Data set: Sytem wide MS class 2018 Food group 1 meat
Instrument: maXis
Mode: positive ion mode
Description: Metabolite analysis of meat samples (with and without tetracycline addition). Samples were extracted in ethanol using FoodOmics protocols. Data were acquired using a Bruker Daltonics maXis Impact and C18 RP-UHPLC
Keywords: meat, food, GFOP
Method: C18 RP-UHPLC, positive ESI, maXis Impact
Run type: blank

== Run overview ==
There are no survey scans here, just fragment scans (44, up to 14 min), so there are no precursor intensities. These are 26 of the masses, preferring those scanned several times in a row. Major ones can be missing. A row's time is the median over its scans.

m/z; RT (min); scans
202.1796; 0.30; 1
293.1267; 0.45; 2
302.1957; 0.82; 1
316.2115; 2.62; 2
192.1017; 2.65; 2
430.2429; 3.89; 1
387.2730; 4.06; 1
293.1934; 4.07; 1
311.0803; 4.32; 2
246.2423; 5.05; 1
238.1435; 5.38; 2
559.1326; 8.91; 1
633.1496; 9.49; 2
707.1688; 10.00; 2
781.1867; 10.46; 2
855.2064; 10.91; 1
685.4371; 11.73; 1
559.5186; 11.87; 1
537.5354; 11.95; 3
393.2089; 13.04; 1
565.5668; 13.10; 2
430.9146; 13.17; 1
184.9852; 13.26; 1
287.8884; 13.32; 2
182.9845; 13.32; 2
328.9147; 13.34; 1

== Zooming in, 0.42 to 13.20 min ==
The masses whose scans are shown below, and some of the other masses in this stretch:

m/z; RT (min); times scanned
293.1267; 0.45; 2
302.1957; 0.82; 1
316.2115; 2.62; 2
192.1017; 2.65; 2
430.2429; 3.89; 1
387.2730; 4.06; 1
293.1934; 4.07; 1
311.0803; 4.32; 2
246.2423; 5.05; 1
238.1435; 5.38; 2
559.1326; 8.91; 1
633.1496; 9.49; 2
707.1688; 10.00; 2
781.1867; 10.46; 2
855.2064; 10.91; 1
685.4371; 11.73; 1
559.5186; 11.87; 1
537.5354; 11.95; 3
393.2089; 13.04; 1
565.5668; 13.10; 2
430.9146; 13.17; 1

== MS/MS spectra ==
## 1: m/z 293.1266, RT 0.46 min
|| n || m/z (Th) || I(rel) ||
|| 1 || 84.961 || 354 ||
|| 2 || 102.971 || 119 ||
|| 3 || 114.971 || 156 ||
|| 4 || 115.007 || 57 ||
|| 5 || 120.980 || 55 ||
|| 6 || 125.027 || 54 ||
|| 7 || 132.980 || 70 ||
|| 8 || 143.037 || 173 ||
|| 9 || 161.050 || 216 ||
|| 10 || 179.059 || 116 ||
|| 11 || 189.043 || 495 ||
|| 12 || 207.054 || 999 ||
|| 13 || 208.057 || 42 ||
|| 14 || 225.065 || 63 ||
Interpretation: Reads as calcium adduct ion (CaC11H25O6+). Estimated probability 0.77.

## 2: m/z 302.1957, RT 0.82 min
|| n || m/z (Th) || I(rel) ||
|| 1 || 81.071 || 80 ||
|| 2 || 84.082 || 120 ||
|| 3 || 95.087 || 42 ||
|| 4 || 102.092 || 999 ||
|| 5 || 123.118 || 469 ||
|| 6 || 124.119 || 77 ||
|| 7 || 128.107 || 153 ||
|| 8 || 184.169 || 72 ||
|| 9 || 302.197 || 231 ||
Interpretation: [M+H]+ of C15H27NO5; best candidate, uncertain: CC1(C)CC(OC(=O)CCC(=O)O)CC(C)(C)N1CCO. Estimated probability 0.65.
Chance of each structure for C15H27NO5 [M+H]+: 65% CC1(C)CC(OC(=O)CCC(=O)O)CC(C)(C)N1CCO | 5% CC1(C)CC(O)CC(C)(C)N1CCOC(=O)CCC(=O)O | 4% CCON1C(C)(C)CC(OC(=O)CCC(=O)O)CC1(C)C | 3% CC(O)N1C(C)(C)CC(OC(=O)CCC(=O)O)CC1(C)C | 23% other
Assigned peaks: m/z 102.092 C5H12NO+ | m/z 123.118 C9H15+ | m/z 128.107 C7H14NO+ | m/z 184.169 C11H22NO+ | m/z 302.197 precursor

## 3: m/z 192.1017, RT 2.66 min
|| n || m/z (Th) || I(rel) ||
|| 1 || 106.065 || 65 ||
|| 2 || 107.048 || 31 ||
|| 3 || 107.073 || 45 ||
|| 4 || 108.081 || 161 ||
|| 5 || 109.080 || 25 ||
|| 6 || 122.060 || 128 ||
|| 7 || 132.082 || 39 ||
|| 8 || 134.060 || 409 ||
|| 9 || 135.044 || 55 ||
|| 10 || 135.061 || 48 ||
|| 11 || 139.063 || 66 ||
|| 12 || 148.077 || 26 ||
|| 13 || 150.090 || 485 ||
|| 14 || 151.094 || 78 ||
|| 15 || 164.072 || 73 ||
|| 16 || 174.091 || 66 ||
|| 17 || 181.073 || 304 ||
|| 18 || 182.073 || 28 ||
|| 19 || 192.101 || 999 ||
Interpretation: Ion formula C11H14NO2+; adduct and structure open. A better scan would help confirm this. Estimated probability 0.96.
Assigned peaks: m/z 106.065 C7H8N+ | m/z 107.048 C7H7O+ | m/z 108.081 C7H10N+ | m/z 122.060 C7H8NO+ | m/z 134.060 C8H8NO+ | m/z 135.044 C8H7O2+ | m/z 139.063 C7H9NO2+• | m/z 148.077 C9H10NO+ | m/z 150.090 C9H12NO+ | m/z 174.091 C11H12NO+ | m/z 192.101 precursor

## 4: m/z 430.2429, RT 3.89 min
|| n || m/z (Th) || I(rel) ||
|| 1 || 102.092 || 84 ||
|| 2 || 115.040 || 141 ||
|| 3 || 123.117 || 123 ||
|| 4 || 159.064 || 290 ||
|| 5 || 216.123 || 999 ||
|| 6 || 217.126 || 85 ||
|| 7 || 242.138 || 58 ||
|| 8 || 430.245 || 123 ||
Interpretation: [M+H]+ of C21H35NO8, probably COC(=O)CCC(=O)OCCN1C(C)(C)CC(OC(=O)CCC(=O)OC)CC1(C)C. Estimated probability 0.78.
Chance of each structure for C21H35NO8 [M+H]+: 78% COC(=O)CCC(=O)OCCN1C(C)(C)CC(OC(=O)CCC(=O)OC)CC1(C)C | 22% other
Assigned peaks: m/z 102.092 C5H12NO+ | m/z 115.040 C5H7O3+ from *C(=O)CCC(=O)OC | m/z 123.117 C9H15+ | m/z 159.064 C7H11O4+ from *CCOC(=O)CCC(=O)OC | m/z 216.123 C10H18NO4+ | m/z 242.138 C12H20NO4+ | m/z 430.245 precursor

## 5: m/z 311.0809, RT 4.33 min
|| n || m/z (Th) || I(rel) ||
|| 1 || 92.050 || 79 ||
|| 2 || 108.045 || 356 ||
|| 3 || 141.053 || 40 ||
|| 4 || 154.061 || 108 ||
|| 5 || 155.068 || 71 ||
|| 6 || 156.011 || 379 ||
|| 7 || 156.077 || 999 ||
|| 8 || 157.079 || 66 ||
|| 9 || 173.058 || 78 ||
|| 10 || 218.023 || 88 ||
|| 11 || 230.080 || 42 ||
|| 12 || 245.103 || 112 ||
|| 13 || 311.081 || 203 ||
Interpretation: [M+H]+ of C12H14N4O4S, probably Sulfadimethoxine, COc1cc(NS(=O)(=O)c2ccc(N)cc2)nc(OC)n1. Estimated probability 0.79.
Chance of each structure for C12H14N4O4S [M+H]+: 79% Sulfadimethoxine, COc1cc(NS(=O)(=O)c2ccc(N)cc2)nc(OC)n1 | 9% sulphamoprine, COc1cc(OC)nc(NS(=O)(=O)c2ccc(N)cc2)n1 | 5% Sulfadoxine, COc1ncnc(NS(=O)(=O)c2ccc(N)cc2)c1OC | 7% other
Assigned peaks: m/z 92.050 C6H6N+ from *c1ccc(N)cc1 | m/z 108.045 C6H6NO+ | m/z 154.061 C6H8N3O2+ from *Nc1cc(OC)nc(OC)n1 | m/z 156.011 C6H6NO2S+ from *S(=O)(=O)c1ccc(N)cc1 | m/z 156.077 C6H10N3O2+ from *Nc1cc(OC)nc(OC)n1 | m/z 218.023 C6H8N3O4S+ from *S(=O)(=O)Nc1cc(OC)nc(OC)n1 | m/z 245.103 C12H13N4O2+ | m/z 311.081 precursor

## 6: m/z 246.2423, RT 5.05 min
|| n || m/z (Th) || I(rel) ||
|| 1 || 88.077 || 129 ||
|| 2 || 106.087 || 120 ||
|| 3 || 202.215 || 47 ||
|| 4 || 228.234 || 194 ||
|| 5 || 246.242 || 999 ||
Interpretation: Ion formula C14H32NO2+; adduct and structure open. A better scan would help confirm this.

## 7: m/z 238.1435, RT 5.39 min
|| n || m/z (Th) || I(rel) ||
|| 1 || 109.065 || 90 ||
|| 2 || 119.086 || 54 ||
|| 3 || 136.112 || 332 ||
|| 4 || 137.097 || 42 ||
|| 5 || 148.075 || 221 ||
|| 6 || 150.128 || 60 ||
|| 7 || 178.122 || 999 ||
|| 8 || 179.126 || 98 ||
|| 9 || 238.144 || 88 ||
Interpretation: Ion C13H20NO3+, likely [M+H]+ of C13H19NO3; structure open. Estimated probability 0.89.
Assigned peaks: m/z 109.065 C7H9O+ | m/z 119.086 C9H11+ | m/z 136.112 C9H14N+ | m/z 137.097 C9H13O+ | m/z 148.075 C9H10NO+ | m/z 150.128 C10H16N+ | m/z 178.122 C11H16NO+ | m/z 238.144 precursor

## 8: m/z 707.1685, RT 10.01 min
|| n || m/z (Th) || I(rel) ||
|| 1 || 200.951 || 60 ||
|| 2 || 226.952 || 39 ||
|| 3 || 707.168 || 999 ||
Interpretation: Likely siloxane background ion. A better scan would help confirm this. Estimated probability 0.93.

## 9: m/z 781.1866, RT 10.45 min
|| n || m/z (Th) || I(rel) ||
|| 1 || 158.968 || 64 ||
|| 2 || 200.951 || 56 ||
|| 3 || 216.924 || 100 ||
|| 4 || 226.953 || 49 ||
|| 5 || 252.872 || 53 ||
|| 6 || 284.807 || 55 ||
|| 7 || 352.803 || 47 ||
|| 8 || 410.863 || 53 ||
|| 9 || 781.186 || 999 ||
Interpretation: Likely siloxane background ion. A better scan would help confirm this. Estimated probability 0.93.

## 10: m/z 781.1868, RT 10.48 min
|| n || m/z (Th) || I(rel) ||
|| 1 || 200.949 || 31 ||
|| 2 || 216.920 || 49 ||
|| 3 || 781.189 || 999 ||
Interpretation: Likely siloxane background ion. A better scan would help confirm this. Estimated probability 0.93.

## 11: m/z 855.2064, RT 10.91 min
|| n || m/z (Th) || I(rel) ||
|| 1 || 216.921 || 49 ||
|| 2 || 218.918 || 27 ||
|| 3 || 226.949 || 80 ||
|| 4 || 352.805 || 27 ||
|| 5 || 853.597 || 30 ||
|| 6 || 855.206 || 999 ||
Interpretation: Likely siloxane background ion. A better scan would help confirm this. Estimated probability 0.93.

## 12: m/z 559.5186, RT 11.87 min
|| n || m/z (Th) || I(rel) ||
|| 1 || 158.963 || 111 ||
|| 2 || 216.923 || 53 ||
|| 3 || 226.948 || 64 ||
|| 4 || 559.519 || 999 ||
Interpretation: Ion formula C34H68N2NaO2+; adduct and structure open. Another ion of the same compound would help confirm this.

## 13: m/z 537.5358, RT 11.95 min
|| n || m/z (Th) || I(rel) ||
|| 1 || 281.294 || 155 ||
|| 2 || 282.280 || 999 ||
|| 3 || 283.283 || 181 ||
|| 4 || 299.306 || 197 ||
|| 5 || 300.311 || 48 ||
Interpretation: Tentatively N-[2-(hexadecanoylamino)ethyl]hexadecanamide, CCCCCCCCCCCCCCCC(=O)NCCNC(=O)CCCCCCCCCCCCCCC or a related isomer (C34H68N2O2, [M+H]+). Estimated probability 0.68. Class: Fatty Acyls.
Assigned peaks: m/z 281.294 C18H37N2+ | m/z 282.280 C18H36NO+ | m/z 299.306 C18H39N2O+

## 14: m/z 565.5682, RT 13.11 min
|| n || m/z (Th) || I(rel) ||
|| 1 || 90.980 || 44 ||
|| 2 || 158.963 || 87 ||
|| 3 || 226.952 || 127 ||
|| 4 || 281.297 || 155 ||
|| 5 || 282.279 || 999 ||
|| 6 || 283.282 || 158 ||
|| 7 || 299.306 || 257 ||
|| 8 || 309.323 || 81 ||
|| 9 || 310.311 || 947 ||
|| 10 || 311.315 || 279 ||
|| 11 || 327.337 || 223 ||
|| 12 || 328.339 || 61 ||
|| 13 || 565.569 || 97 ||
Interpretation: [M+H]+ of C36H72N2O2; probably N-[2-(hexadecanoylamino)ethyl]octadecanamide, CCCCCCCCCCCCCCCCCC(=O)NCCNC(=O)CCCCCCCCCCCCCCC or a near isomer. A better scan would help confirm this. Estimated probability 0.72.
Assigned peaks: m/z 282.279 C18H36NO+ | m/z 299.306 C18H39N2O+ | m/z 310.311 C20H40NO+ | m/z 327.337 C20H43N2O+ | m/z 565.569 precursor

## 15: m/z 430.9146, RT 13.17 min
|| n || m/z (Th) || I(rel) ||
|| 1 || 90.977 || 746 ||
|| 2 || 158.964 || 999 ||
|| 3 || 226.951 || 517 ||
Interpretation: Likely salt cluster ion. Estimated probability 0.84.

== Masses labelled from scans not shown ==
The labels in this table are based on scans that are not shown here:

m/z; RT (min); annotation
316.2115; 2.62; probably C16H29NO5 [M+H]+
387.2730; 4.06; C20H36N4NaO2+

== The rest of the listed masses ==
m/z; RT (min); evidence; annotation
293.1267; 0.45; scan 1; probably a calcium adduct ion
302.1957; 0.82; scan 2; tentatively CC1(C)CC(OC(=O)CCC(=O)O)CC(C)(C)N1CCO, C15H27NO5 [M+H]+, usually a lab contaminant
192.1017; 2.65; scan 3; probably C11H14NO2+
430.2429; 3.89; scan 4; likely COC(=O)CCC(=O)OCCN1C(C)(C)CC(OC(=O)CCC(=O)OC)CC1(C)C, C21H35NO8 [M+H]+, usually a lab contaminant
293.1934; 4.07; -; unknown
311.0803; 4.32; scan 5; likely Sulfadimethoxine, C12H14N4O4S [M+H]+, often an added standard
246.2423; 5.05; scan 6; probably C14H32NO2+
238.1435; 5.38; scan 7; probably C13H19NO3 [M+H]+
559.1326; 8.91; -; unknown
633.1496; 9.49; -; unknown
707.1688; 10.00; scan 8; probably a siloxane background ion
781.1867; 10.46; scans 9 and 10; probably a siloxane background ion
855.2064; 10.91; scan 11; probably a siloxane background ion
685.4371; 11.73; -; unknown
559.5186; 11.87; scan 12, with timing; probably [M+Na]+ of the molecule that gives 537.5354 (tentatively N-[2-(hexadecanoylamino)ethyl]hexadecanamide or an isomer), usually a lab contaminant
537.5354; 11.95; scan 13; tentatively N-[2-(hexadecanoylamino)ethyl]hexadecanamide or an isomer, C34H68N2O2 [M+H]+, usually a lab contaminant
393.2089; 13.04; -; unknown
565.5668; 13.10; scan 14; likely N-[2-(hexadecanoylamino)ethyl]octadecanamide or an isomer, C36H72N2O2 [M+H]+, usually a lab contaminant
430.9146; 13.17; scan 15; probably a salt cluster ion

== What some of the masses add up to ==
- At 11.95 min, 2 masses probably come from one molecule, tentatively N-[2-(hexadecanoylamino)ethyl]hexadecanamide or an isomer (C34H68N2O2), usually a lab contaminant: 537.5354 [M+H]+ and 559.5186 [M+Na]+.